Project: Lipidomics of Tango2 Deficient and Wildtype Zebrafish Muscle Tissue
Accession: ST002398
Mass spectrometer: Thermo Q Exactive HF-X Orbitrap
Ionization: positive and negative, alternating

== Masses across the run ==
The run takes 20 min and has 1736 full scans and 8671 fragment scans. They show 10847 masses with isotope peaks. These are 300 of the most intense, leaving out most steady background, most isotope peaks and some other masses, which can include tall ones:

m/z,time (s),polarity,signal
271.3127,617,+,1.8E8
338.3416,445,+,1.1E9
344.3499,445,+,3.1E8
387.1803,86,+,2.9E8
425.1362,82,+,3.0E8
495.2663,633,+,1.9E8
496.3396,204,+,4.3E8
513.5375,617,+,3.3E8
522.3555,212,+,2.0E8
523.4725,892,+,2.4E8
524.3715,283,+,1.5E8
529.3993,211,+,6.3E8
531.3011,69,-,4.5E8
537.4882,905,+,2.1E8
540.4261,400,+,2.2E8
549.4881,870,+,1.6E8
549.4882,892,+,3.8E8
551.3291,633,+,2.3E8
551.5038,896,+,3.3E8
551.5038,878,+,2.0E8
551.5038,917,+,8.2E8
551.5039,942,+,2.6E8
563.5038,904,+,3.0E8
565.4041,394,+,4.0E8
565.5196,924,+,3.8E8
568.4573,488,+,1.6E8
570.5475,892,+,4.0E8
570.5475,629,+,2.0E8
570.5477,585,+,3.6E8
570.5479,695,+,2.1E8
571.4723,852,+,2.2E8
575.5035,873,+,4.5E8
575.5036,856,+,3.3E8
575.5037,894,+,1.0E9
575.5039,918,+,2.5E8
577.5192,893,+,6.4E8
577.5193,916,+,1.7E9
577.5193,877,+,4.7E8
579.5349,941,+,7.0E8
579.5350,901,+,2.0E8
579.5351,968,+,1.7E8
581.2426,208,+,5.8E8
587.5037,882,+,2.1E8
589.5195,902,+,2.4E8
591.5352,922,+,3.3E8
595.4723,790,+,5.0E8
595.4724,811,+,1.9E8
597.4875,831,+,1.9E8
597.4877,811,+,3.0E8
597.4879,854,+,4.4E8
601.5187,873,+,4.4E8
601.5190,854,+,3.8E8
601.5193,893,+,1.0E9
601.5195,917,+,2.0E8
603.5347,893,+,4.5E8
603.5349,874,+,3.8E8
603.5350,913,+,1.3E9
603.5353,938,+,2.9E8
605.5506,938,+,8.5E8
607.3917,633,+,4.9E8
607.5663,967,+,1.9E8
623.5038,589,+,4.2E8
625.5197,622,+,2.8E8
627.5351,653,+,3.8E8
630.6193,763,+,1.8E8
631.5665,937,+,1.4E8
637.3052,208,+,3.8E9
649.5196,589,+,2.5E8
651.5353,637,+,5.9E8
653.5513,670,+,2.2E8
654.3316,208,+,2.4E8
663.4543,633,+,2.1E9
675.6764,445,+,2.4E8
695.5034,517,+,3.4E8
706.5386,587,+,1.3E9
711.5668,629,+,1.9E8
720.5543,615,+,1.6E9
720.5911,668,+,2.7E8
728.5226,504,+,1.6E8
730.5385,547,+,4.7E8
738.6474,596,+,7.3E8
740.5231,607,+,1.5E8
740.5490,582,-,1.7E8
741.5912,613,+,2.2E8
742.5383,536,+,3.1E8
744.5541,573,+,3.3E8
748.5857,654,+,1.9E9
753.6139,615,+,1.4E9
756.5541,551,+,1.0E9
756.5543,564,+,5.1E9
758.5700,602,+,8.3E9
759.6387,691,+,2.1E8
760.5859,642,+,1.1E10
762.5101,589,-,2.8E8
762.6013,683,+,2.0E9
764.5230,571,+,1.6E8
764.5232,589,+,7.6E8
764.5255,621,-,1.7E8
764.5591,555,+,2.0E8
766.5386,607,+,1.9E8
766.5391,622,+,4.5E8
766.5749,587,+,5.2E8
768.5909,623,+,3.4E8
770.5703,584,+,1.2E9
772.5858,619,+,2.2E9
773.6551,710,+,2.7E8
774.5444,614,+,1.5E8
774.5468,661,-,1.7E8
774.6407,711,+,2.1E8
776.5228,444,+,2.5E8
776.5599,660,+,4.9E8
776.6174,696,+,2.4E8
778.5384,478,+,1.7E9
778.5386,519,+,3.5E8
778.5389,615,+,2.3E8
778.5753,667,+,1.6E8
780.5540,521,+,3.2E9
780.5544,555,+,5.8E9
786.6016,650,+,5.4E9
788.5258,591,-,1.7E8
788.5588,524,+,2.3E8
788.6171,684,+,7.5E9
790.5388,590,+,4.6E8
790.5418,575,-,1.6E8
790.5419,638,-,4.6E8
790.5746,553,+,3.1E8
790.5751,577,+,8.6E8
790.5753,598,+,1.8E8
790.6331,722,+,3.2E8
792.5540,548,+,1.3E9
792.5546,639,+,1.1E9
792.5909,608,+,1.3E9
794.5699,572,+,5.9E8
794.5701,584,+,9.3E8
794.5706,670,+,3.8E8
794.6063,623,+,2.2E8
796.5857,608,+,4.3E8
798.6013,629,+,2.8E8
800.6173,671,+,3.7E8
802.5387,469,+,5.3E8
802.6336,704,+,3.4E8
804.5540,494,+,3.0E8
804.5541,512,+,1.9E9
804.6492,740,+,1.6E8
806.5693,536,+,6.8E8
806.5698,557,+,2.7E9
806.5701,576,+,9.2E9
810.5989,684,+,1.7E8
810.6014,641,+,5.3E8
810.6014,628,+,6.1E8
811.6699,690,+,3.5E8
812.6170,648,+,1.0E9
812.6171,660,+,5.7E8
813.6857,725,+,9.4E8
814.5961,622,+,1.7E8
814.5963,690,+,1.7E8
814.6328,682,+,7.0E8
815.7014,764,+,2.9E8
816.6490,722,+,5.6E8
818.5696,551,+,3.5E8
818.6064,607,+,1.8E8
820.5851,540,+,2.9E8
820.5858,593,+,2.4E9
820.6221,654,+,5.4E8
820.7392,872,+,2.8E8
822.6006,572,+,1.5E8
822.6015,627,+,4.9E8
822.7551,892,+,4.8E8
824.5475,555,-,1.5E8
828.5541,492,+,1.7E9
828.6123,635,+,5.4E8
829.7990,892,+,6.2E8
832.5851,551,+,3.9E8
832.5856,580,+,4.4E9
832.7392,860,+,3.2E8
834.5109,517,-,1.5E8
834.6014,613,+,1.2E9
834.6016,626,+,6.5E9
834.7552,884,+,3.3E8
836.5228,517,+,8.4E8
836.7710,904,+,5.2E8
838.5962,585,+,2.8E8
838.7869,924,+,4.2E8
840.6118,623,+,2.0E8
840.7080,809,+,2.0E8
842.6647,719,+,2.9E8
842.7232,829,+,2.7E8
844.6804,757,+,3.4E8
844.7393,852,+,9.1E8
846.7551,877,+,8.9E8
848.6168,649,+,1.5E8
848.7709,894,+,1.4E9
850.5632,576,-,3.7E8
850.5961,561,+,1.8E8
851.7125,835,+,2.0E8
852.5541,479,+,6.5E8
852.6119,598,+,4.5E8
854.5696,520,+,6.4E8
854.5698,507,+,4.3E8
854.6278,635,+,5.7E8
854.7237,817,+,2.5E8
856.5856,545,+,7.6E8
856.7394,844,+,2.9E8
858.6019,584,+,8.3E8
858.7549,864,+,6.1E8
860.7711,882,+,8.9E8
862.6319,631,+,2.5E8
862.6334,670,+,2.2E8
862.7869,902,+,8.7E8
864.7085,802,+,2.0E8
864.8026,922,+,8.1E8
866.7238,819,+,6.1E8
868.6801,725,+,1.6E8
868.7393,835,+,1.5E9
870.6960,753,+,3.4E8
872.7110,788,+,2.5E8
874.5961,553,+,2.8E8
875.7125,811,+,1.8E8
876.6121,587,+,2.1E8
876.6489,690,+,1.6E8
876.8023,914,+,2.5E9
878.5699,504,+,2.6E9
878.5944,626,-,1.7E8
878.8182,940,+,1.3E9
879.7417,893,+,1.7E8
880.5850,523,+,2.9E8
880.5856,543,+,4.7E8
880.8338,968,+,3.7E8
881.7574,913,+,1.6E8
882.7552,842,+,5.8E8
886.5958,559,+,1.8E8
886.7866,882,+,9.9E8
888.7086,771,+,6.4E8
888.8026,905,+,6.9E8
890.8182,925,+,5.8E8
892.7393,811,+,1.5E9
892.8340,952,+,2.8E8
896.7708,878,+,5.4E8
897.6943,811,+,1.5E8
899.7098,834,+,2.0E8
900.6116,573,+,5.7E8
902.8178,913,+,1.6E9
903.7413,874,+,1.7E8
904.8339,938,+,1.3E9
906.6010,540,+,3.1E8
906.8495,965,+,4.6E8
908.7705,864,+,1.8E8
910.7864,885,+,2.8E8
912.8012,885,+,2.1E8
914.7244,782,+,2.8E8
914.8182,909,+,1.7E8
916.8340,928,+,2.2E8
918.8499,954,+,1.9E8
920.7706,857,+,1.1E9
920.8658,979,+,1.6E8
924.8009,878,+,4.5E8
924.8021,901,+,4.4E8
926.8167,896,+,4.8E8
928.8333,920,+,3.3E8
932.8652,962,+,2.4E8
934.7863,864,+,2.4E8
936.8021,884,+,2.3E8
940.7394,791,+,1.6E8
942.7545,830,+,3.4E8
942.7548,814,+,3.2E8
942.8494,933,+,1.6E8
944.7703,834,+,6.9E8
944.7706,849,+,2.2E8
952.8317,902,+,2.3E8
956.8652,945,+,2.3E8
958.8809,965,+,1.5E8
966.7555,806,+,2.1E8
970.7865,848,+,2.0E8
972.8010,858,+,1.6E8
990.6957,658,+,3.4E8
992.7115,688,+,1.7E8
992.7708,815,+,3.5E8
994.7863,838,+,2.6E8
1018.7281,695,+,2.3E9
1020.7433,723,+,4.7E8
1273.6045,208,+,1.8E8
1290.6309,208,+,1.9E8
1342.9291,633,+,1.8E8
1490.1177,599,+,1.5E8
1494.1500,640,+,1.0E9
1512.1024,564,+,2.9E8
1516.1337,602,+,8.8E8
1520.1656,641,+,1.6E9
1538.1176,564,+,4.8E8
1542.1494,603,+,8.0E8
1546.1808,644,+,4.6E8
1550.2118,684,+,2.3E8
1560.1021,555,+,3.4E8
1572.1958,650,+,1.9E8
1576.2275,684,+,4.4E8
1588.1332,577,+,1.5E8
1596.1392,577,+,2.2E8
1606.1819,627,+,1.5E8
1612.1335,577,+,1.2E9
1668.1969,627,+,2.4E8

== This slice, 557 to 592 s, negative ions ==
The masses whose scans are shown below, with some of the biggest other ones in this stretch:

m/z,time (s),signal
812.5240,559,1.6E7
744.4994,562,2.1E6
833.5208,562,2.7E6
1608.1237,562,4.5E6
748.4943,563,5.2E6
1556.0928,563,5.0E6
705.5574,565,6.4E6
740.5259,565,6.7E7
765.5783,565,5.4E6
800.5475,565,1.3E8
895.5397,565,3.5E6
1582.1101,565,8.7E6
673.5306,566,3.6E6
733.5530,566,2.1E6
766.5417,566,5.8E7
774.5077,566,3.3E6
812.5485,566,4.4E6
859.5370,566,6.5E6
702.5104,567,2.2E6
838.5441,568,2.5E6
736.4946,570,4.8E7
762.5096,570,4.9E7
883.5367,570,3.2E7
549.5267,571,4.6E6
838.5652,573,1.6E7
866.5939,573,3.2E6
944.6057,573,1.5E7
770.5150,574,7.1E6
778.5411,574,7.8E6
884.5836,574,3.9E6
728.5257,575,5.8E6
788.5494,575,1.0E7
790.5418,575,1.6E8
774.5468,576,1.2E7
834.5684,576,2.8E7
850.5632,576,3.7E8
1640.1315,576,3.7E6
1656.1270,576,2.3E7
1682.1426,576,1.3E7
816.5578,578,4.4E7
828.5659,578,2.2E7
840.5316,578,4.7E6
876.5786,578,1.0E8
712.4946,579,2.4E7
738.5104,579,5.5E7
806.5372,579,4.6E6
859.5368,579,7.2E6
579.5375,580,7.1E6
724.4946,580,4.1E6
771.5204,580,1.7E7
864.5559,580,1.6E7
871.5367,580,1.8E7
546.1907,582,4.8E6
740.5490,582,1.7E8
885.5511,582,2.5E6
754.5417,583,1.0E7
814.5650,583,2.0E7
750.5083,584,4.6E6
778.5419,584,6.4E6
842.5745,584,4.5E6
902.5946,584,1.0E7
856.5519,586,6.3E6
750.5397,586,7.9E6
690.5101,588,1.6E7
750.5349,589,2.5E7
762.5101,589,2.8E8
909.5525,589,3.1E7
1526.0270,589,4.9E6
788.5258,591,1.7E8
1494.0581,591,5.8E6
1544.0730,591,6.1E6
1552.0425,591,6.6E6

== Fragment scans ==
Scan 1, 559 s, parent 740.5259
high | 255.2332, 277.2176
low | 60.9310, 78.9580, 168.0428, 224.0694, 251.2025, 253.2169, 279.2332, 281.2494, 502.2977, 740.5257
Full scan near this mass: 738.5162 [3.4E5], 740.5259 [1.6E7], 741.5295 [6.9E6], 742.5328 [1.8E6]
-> Ion C41H75NO8P-, likely [M-H]- of C41H76NO8P; structure open. (p = 0.91). Likely class: Glycerophospholipids.
Possible structures for C41H76NO8P [M-H]- (probability): CCC=CCC=CCC=CCCCCCCCC(=O)OCC(COP(=O)(O)OCCN(C)C)OC(=O)CCCCCCCCCCCCCCC 0.19 | CCC=CCC=CCC=CCCCCCCCC(=O)OC(COC(=O)CCCCCCCCCCCCCCC)COP(=O)(O)OCCN(C)C 0.18 | other 0.63
Peaks: 740.5257: C41H75NO8P- precursor | 279.2332: C18H31O2- | 277.2176: C18H29O2- | 255.2332: C16H31O2- | 168.0428: C4H11NO4P-

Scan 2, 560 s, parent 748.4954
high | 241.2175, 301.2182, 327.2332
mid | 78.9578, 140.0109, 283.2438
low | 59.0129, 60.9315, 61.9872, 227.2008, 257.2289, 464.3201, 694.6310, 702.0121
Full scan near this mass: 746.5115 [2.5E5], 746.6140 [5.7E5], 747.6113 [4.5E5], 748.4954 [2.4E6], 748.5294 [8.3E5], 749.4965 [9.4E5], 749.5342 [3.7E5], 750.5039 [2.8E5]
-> phosphatidylethanolamine; PE 15:0_22:6; C42H72NO8P; [M-H]-.
Peaks: 464.3201: C30H42NO3- | 301.2182: C20H29O2- | 283.2438: C21H31- | 257.2289: C19H29- | 241.2175: C15H29O2-

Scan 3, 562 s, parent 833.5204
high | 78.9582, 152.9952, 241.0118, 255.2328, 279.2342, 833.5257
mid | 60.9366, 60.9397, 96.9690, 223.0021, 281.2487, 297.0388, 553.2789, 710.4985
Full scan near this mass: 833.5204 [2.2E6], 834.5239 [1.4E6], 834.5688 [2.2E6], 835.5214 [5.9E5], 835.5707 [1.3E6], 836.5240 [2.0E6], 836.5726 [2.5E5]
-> PI 16:0_18:2, C43H79O13P, [M-H]-; phosphatidylinositol by its class-specific fragments.
Peaks: 833.5257: C43H78O13P- precursor | 710.4985: C40H70O10-• | 553.2789: C25H46O11P- | 297.0388: C9H14O9P- | 281.2487: C18H33O2- | 279.2342: C18H31O2- | 255.2328: C16H31O2- | 241.0118: C6H10O8P- | 223.0021: C6H8O7P- | 96.9690: H2O4P-

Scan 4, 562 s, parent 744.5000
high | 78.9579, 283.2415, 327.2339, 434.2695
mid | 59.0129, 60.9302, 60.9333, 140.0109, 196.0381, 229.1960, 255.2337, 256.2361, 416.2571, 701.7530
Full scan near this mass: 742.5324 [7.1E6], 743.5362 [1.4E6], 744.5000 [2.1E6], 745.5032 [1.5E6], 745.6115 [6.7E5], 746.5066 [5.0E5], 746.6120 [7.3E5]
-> Best ion formula, uncertain: C43H71NO7P-. This ion alone may not settle the call.

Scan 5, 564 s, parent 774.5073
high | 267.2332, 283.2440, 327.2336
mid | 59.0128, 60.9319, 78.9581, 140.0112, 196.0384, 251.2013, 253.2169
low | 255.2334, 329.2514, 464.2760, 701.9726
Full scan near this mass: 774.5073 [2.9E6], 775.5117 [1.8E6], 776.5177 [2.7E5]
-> Best ion formula, uncertain: C42H74NNaO8P-.
Peaks: 464.2760: C20H44NNaO7P- | 327.2336: C22H31O2- | 283.2440: C21H31- | 267.2332: C17H31O2- | 255.2334: C16H31O2- | 253.2169: C14H30NaO2- | 251.2013: C14H28NaO2- | 140.0112: C6H4O4-•

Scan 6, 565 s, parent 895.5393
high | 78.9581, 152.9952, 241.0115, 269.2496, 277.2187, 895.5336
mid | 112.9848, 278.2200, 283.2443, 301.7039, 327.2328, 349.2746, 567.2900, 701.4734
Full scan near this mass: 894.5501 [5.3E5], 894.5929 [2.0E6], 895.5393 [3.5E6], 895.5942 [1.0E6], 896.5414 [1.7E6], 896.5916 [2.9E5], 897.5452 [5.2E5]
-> Level 3: PI 17:0_22:6 | C48H81O13P | [M-H]-.
Peaks: 895.5336: C48H80O13P- precursor | 701.4734: C45H66O4P- | 349.2746: C22H37O3- | 283.2443: C21H31- | 277.2187: C18H29O2- | 269.2496: C17H33O2-

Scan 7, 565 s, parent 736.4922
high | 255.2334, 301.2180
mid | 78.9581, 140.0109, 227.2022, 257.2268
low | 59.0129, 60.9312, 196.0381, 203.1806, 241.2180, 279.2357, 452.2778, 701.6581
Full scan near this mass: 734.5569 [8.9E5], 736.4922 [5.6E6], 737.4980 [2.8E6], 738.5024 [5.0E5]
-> Level 3: PE 16:0_20:5 | C41H72NO8P | [M-H]-.
Peaks: 301.2180: C20H29O2- | 255.2334: C16H31O2- | 241.2180: C15H29O2- | 227.2022: C14H27O2- | 196.0381: C5H11NO5P-

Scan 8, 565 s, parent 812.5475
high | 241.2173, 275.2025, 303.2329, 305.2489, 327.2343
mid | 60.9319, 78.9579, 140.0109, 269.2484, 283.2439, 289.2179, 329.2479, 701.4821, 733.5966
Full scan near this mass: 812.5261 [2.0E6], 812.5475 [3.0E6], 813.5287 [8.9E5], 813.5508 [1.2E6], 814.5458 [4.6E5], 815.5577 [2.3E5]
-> Ion formula C44H79NO10P-; adduct and structure open. (p = 0.98). Likely class: Glycerophospholipids. This ion alone may not settle the call.
Peaks: 327.2343: C22H31O2- | 305.2489: C20H33O2- | 303.2329: C20H31O2- | 289.2179: C19H29O2- | 283.2439: C21H31- | 275.2025: C18H27O2- | 269.2484: C17H33O2- | 241.2173: C15H29O2-

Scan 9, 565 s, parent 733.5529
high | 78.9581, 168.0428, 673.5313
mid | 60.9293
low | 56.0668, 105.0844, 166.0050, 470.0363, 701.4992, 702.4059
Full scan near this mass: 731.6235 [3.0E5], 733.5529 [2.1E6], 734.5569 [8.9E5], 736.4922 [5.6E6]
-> Level 3: SM 33:1;O2 | C38H77N2O6P | [M+HCOO]-.
Peaks: 673.5313: C37H74N2O6P- (loss of C2H4O2) | 168.0428: C4H11NO4P-

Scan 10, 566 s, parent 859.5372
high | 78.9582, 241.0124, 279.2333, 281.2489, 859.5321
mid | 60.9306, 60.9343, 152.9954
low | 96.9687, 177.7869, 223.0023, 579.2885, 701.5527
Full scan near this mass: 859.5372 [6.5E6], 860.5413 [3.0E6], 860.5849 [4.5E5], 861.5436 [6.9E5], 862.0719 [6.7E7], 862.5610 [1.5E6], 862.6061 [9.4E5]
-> Level 3: PI 18:1_18:2 | C45H81O13P | [M-H]-.
Peaks: 859.5321: C45H80O13P- precursor | 281.2489: C18H33O2- | 279.2333: C18H31O2- | 241.0124: C6H10O8P- | 223.0023: C6H8O7P-

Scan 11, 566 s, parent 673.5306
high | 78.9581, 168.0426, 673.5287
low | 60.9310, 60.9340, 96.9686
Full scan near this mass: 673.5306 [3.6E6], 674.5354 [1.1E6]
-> Elutes with scan 9, which has this ion among its fragments, so it may be a piece broken off in the ion source. From this scan alone: Best ion formula, uncertain: C37H74N2O6P-.

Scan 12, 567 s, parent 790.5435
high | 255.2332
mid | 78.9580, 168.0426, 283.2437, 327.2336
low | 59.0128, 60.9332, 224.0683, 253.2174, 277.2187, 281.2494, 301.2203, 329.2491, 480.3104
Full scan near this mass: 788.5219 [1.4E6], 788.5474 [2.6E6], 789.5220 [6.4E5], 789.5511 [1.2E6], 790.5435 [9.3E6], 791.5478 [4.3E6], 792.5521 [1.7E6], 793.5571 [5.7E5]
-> Ion C45H77NO8P-, likely [M-H]- of C45H78NO8P; structure open. (p = 0.96). Likely class: Glycerophospholipids.
Possible structures for C45H78NO8P [M-H]- (probability): PE-NMe2(16:0/22:6(4Z,7Z,10Z,13Z,16Z,19Z)), CCC=CCC=CCC=CCC=CCC=CCC=CCCC(=O)OC(COC(=O)CCCCCCCCCCCCCCC)COP(=O)(O)OCCN(C)C 0.22 | PE-NMe2(22:6(4Z,7Z,10Z,13Z,16Z,19Z)/16:0), CCC=CCC=CCC=CCC=CCC=CCC=CCCC(=O)OCC(COP(=O)(O)OCCN(C)C)OC(=O)CCCCCCCCCCCCCCC 0.17 | other 0.61
Peaks: 327.2336: C22H31O2- | 283.2437: C21H31- | 281.2494: C18H33O2- | 277.2187: C18H29O2- | 255.2332: C16H31O2- | 168.0426: C8H8O4-•

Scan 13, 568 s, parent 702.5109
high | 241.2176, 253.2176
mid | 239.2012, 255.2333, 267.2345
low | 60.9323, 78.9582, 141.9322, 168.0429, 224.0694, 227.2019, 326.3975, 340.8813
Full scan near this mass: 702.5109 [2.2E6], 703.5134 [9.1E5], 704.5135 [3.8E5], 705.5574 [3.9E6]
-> Ion C38H73NO8P-, likely [M-H]- of C38H74NO8P; structure open. (p = 0.99). Likely class: Glycerophospholipids.
Possible structures for C38H74NO8P [M-H]- (probability): CCCCCCC=CCCCCCCCC(=O)OC(COC(=O)CCCCCCCCCCCCCC)COP(=O)(O)OCCN(C)C 0.19 | CCCCCCC=CCCCCCCCC(=O)OCC(COP(=O)(O)OCCN(C)C)OC(=O)CCCCCCCCCCCCCC 0.11 | other 0.70
Peaks: 267.2345: C17H31O2- | 255.2333: C16H31O2- | 253.2176: C16H29O2- | 241.2176: C15H29O2- | 227.2019: C14H27O2- | 168.0429: C4H11NO4P-

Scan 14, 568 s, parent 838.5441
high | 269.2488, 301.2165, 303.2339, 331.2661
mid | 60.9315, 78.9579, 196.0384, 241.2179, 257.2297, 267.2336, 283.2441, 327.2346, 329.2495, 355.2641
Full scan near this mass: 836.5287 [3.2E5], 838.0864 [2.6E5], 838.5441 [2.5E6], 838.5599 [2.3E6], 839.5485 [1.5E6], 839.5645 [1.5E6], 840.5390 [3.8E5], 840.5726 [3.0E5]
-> Ion C49H77NO8P-, likely [M-H]- of C49H78NO8P; structure open. (p = 0.85) Likely class: Glycerophospholipids. This scan alone may not settle the call. The spectrum may be mixed.
Peaks: 331.2661: C22H35O2- | 329.2495: C22H33O2- | 327.2346: C22H31O2- | 303.2339: C20H31O2- | 283.2441: C21H31- | 269.2488: C17H33O2- | 267.2336: C17H31O2- | 241.2179: C15H29O2- | 196.0384: C5H11NO5P-

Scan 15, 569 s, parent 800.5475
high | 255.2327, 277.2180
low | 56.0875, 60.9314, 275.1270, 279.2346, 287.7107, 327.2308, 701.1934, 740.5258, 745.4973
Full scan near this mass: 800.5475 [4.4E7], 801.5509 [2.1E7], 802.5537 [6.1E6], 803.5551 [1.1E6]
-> The fragments point to phosphatidylcholine: PC 16:0_18:3, C42H78NO8P, [M+HCOO]-.
Peaks: 740.5258: C41H75NO8P- (loss of C2H4O2) | 327.2308: C15H36O5P- | 279.2346: C18H31O2- | 277.2180: C18H29O2-

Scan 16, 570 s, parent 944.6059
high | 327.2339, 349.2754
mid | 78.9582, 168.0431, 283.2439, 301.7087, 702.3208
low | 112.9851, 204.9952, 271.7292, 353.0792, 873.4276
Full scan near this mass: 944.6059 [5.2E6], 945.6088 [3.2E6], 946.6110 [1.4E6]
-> Best ion formula, uncertain: C53H87NO11P-. (p = 0.79).
Possible structures for C52H86NO9P [M+HCOO]- (probability): CCC=CCC=CCC=CCC=CCC=CCC=CCCC(=O)OC(COC(=O)CCCCCCCCCCc1oc(CCCCC)c(C)c1C)COP(=O)([O-])OCC[N+](C)(C)C (in silico) 0.09 | CCC=CCC=CCC=CCC=CCC=CCC=CCCC(=O)OCC(COP(=O)([O-])OCC[N+](C)(C)C)OC(=O)CCCCCCCCCCc1oc(CCCCC)c(C)c1C (in silico) 0.08 | other 0.83
Peaks: 702.3208: C37H51O11P-• | 349.2754: C22H37O3- | 327.2339: C22H31O2- | 283.2439: C21H31- | 168.0431: C4H11NO4P-

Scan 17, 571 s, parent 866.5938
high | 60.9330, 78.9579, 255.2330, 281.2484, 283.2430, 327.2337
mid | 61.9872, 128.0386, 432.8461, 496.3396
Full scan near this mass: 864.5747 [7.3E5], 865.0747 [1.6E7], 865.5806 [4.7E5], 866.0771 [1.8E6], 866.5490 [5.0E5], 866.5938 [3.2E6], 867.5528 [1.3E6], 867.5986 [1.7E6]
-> Best ion formula, uncertain: C48H85NO10P-. The call may need more than this one scan. (p = 0.53).
Peaks: 327.2337: C22H31O2- | 283.2430: C21H31- | 255.2330: C16H31O2-

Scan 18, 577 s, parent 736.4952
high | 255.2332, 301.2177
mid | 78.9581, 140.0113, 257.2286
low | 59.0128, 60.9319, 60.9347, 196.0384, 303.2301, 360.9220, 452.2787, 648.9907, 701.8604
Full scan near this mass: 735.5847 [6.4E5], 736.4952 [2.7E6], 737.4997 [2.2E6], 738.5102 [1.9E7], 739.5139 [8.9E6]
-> The fragments point to phosphatidylethanolamine: PE 16:0_20:5, C41H72NO8P, [M-H]-.
Peaks: 452.2787: C21H43NO7P- | 301.2177: C20H29O2- | 257.2286: C19H29- | 255.2332: C16H31O2- | 196.0384: C5H11NO5P- | 140.0113: C6H4O4-•

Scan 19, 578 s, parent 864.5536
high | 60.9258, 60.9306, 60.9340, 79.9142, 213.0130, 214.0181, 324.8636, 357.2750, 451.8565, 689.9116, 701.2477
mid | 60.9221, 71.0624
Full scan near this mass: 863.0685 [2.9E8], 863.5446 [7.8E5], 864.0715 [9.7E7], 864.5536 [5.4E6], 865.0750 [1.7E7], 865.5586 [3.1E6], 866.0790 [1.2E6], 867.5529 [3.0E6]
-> Best ion formula, uncertain: C51H79NO8P-. This scan alone may not settle the call. The spectrum may be mixed.

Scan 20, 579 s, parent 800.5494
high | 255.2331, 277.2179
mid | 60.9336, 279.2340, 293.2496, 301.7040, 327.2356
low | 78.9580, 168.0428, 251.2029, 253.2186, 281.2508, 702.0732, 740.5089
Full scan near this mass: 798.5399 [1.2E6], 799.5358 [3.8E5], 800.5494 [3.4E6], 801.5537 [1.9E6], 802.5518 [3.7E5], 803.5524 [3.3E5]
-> Ion formula C43H79NO10P-; adduct and structure open. (p = 1.00). Likely class: Glycerophospholipids.
Peaks: 327.2356: C22H31O2- | 293.2496: C19H33O2- | 281.2508: C18H33O2- | 279.2340: C18H31O2- | 277.2179: C18H29O2- | 255.2331: C16H31O2- | 253.2186: C16H29O2- | 251.2029: C16H27O2- | 168.0428: C4H11NO4P-

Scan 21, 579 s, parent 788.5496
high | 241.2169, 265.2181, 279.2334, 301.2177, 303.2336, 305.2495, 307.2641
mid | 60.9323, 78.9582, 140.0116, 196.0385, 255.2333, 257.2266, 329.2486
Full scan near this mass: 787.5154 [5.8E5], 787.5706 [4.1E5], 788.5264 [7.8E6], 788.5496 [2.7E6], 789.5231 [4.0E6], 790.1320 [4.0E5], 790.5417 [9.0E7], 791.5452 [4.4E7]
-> Best ion formula, uncertain: C42H79NO10P-. The spectrum may be mixed.
Peaks: 329.2486: C22H33O2- | 307.2641: C20H35O2- | 305.2495: C20H33O2- | 303.2336: C20H31O2- | 301.2177: C20H29O2- | 279.2334: C18H31O2- | 265.2181: C17H29O2- | 255.2333: C16H31O2- | 196.0385: C5H11NO5P- | 140.0116: C2H7NO4P-

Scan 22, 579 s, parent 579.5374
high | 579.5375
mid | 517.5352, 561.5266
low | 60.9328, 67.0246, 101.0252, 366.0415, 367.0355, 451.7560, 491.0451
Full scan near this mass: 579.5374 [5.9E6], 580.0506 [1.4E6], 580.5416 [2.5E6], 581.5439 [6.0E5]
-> Ion C37H71O4-, likely [M-H]- of C37H72O4; structure open. (p = 0.87). Likely class: Fatty Acyls.
Peaks: 579.5375: C37H71O4- precursor | 561.5266: C37H69O3- (loss of H2O) | 517.5352: C36H69O- (loss of CH2O3)

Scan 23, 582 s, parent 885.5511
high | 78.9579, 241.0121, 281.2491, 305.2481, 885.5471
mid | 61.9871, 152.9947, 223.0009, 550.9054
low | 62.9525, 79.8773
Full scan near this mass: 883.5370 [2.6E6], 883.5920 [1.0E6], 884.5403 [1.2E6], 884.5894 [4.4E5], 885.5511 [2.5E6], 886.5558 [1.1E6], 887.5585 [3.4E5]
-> phosphatidylinositol; PI 18:1_20:3; C47H83O13P; [M-H]-.
Peaks: 885.5471: C47H82O13P- precursor | 281.2491: C18H33O2- | 241.0121: C6H10O8P-

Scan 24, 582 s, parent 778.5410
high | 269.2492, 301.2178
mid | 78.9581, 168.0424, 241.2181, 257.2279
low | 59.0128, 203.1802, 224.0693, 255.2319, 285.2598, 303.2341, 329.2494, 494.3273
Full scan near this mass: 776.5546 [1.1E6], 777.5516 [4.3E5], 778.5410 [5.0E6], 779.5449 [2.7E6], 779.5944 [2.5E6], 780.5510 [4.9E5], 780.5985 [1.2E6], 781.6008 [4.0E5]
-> Ion C44H77NO8P-, likely [M-H]- of C44H78NO8P; structure open. (p = 0.96). Likely class: Glycerophospholipids.
Peaks: 494.3273: C24H49NO7P- | 329.2494: C22H33O2- | 301.2178: C20H29O2- | 269.2492: C17H33O2- | 257.2279: C19H29- | 241.2181: C15H29O2- | 224.0693: C7H15NO5P-

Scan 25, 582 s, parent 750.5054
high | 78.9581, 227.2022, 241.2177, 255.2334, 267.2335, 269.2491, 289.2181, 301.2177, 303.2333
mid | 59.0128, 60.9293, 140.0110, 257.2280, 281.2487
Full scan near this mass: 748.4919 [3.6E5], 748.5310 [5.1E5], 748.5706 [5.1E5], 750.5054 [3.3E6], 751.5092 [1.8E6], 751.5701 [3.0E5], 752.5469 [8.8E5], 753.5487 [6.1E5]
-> Lipid: PE 37:5 (C42H74NO8P, [M-H]-).
Peaks: 303.2333: C20H31O2- | 301.2177: C20H29O2- | 289.2181: C19H29O2- | 281.2487: C18H33O2- | 269.2491: C17H33O2- | 267.2335: C17H31O2- | 257.2280: C19H29- | 255.2334: C16H31O2- | 241.2177: C15H29O2- | 227.2022: C14H27O2-

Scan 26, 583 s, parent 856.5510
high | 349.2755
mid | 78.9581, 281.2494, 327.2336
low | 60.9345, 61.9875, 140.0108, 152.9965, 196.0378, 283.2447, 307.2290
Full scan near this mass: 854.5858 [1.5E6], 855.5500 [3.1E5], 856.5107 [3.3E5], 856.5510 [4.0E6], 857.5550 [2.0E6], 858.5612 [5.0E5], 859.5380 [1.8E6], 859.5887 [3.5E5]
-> Best ion formula, uncertain: C49H79NO9P-. (p = 0.66).
Possible structures for C49H80NO9P [M-H]- (probability): CCC=CCC=CCC=CCC=CCC=CCC=CCCC(=O)OCC(COP(=O)(O)OCCN)OC(=O)CCCCCCCCCCc1oc(CCCCC)c(C)c1C (in silico) 0.09 | CCC=CCC=CCC=CCC=CCC=CCC=CCCC(=O)OC(COC(=O)CCCCCCCCCCc1oc(CCCCC)c(C)c1C)COP(=O)(O)OCCN (in silico) 0.06 | other 0.85
Peaks: 349.2755: C22H37O3- | 327.2336: C22H31O2- | 307.2290: C19H31O3- | 283.2447: C21H31- | 281.2494: C18H33O2-

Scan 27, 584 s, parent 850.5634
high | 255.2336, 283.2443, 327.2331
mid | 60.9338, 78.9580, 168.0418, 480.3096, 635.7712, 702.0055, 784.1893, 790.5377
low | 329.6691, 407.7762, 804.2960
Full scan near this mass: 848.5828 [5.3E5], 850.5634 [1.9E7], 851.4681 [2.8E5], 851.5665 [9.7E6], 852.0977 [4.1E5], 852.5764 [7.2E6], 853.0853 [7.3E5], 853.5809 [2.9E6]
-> [M+HCOO]- of PC 16:0_22:6, C46H80NO8P (rule-based lipid annotation).
Peaks: 480.3096: C23H47NO7P- | 283.2443: C21H31- | 255.2336: C16H31O2-

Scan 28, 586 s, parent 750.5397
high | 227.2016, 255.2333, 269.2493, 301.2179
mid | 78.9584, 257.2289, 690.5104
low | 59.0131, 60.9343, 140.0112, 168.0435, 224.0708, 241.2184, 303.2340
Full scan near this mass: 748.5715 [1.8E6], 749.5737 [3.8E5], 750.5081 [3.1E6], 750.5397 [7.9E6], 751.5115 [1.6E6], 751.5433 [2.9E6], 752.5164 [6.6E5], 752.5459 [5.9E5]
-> No confident formula. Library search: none.

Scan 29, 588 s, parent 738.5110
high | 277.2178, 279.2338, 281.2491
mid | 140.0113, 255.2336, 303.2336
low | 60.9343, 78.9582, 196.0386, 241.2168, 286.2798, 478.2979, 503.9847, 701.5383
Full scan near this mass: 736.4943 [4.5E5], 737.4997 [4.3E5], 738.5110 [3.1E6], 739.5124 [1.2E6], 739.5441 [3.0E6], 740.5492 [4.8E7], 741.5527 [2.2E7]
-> Level 3: PE 36:4 | C41H74NO8P | [M-H]-.
Peaks: 303.2336: C20H31O2- | 281.2491: C18H33O2- | 279.2338: C18H31O2- | 277.2178: C18H29O2- | 255.2336: C16H31O2- | 196.0386: C5H11NO5P- | 140.0113: C6H4O4-•

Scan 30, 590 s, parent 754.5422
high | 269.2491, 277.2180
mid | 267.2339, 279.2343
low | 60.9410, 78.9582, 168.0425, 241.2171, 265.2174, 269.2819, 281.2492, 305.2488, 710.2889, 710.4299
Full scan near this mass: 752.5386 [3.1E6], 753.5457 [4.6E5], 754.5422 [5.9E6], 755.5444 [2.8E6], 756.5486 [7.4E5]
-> Ion C42H77NO8P-, likely [M-H]- of C42H78NO8P; structure open. (p = 0.94). Likely class: Glycerophospholipids.
Peaks: 305.2488: C20H33O2- | 281.2492: C18H33O2- | 279.2343: C18H31O2- | 277.2180: C18H29O2- | 269.2491: C17H33O2- | 267.2339: C17H31O2- | 265.2174: C17H29O2-

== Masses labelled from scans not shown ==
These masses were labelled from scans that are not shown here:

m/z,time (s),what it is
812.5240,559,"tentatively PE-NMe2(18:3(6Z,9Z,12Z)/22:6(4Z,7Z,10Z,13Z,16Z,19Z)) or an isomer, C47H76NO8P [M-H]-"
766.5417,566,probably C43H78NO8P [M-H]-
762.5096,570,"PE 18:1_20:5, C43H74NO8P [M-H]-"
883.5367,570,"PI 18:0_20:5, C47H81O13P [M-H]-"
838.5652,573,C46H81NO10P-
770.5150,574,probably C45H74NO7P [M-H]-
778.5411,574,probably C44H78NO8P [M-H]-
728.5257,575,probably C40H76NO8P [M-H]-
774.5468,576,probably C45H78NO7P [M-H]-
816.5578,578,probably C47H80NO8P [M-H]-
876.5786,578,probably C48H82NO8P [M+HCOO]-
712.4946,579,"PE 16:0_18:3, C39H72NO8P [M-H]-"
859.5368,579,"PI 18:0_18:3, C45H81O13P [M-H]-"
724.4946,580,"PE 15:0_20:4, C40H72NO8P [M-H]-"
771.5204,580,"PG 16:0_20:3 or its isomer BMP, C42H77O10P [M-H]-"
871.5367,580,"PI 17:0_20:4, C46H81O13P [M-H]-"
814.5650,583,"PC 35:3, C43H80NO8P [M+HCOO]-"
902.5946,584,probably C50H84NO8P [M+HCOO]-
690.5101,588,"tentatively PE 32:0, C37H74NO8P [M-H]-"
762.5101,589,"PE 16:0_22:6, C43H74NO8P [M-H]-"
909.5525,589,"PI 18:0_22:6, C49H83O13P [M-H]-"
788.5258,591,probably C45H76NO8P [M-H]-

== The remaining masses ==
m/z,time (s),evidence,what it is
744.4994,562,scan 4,tentatively C43H71NO7P-
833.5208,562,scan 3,"PI 16:0_18:2, C43H79O13P [M-H]-"
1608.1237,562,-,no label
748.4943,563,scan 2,"PE 15:0_22:6, C42H72NO8P [M-H]-"
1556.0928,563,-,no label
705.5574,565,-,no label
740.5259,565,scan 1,probably C41H76NO8P [M-H]-
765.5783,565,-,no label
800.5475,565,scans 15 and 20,"PC 16:0_18:3, C42H78NO8P [M+HCOO]-"
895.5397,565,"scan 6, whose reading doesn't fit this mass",no label
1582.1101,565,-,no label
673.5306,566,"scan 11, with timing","C37H74N2O6P-, probably an in-source fragment of the molecule that gives 733.5530 (SM 33:1;O2)"
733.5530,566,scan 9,"SM 33:1;O2, C38H77N2O6P [M+HCOO]-"
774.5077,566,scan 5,tentatively C42H74NNaO8P-
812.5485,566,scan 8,probably C44H79NO10P-
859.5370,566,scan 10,"PI 18:1_18:2, C45H81O13P [M-H]-"
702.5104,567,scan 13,probably C38H74NO8P [M-H]-
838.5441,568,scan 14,probably C49H78NO8P [M-H]- (the spectrum may be mixed)
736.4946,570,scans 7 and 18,"PE 16:0_20:5, C41H72NO8P [M-H]-"
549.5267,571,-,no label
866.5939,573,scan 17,tentatively C48H85NO10P-
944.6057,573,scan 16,tentatively C53H87NO11P-
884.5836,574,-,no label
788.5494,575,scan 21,tentatively C42H79NO10P- (the spectrum may be mixed)
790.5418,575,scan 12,probably C45H78NO8P [M-H]-
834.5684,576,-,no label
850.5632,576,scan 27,"PC 16:0_22:6, C46H80NO8P [M+HCOO]-"
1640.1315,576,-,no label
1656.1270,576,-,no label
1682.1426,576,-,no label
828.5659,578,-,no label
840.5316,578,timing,probably [M+Cl]- of the molecule that gives 850.5632 (PC 16:0_22:6)
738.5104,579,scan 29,"PE 36:4, C41H74NO8P [M-H]-"
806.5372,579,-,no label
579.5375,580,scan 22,probably C37H72O4 [M-H]-
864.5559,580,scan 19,tentatively C51H79NO8P- (the spectrum may be mixed)
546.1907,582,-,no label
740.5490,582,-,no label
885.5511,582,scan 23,"PI 18:1_20:3, C47H83O13P [M-H]-"
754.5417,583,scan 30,probably C42H78NO8P [M-H]-
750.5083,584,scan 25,"PE 37:5, C42H74NO8P [M-H]-"
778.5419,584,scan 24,probably C44H78NO8P [M-H]-
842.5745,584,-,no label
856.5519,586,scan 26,tentatively C49H79NO9P-
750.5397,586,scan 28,no label
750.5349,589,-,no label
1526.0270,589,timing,probably [2M-H]- of the molecule that gives 762.5101 (PE 16:0_22:6)
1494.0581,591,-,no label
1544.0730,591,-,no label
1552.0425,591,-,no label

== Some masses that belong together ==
- At 566 s, 2 masses probably come from one molecule, SM 33:1;O2 (C38H77N2O6P): 733.5530 [M+HCOO]- and 673.5306 fragment.
- At 576 s, 2 masses probably come from one molecule, PC 16:0_22:6 (C46H80NO8P): 850.5632 [M+HCOO]- and 840.5316 [M+Cl]-.
- At 589 s, 2 masses probably come from one molecule, PE 16:0_22:6 (C43H74NO8P): 762.5101 [M-H]- and 1526.0270 [2M-H]-.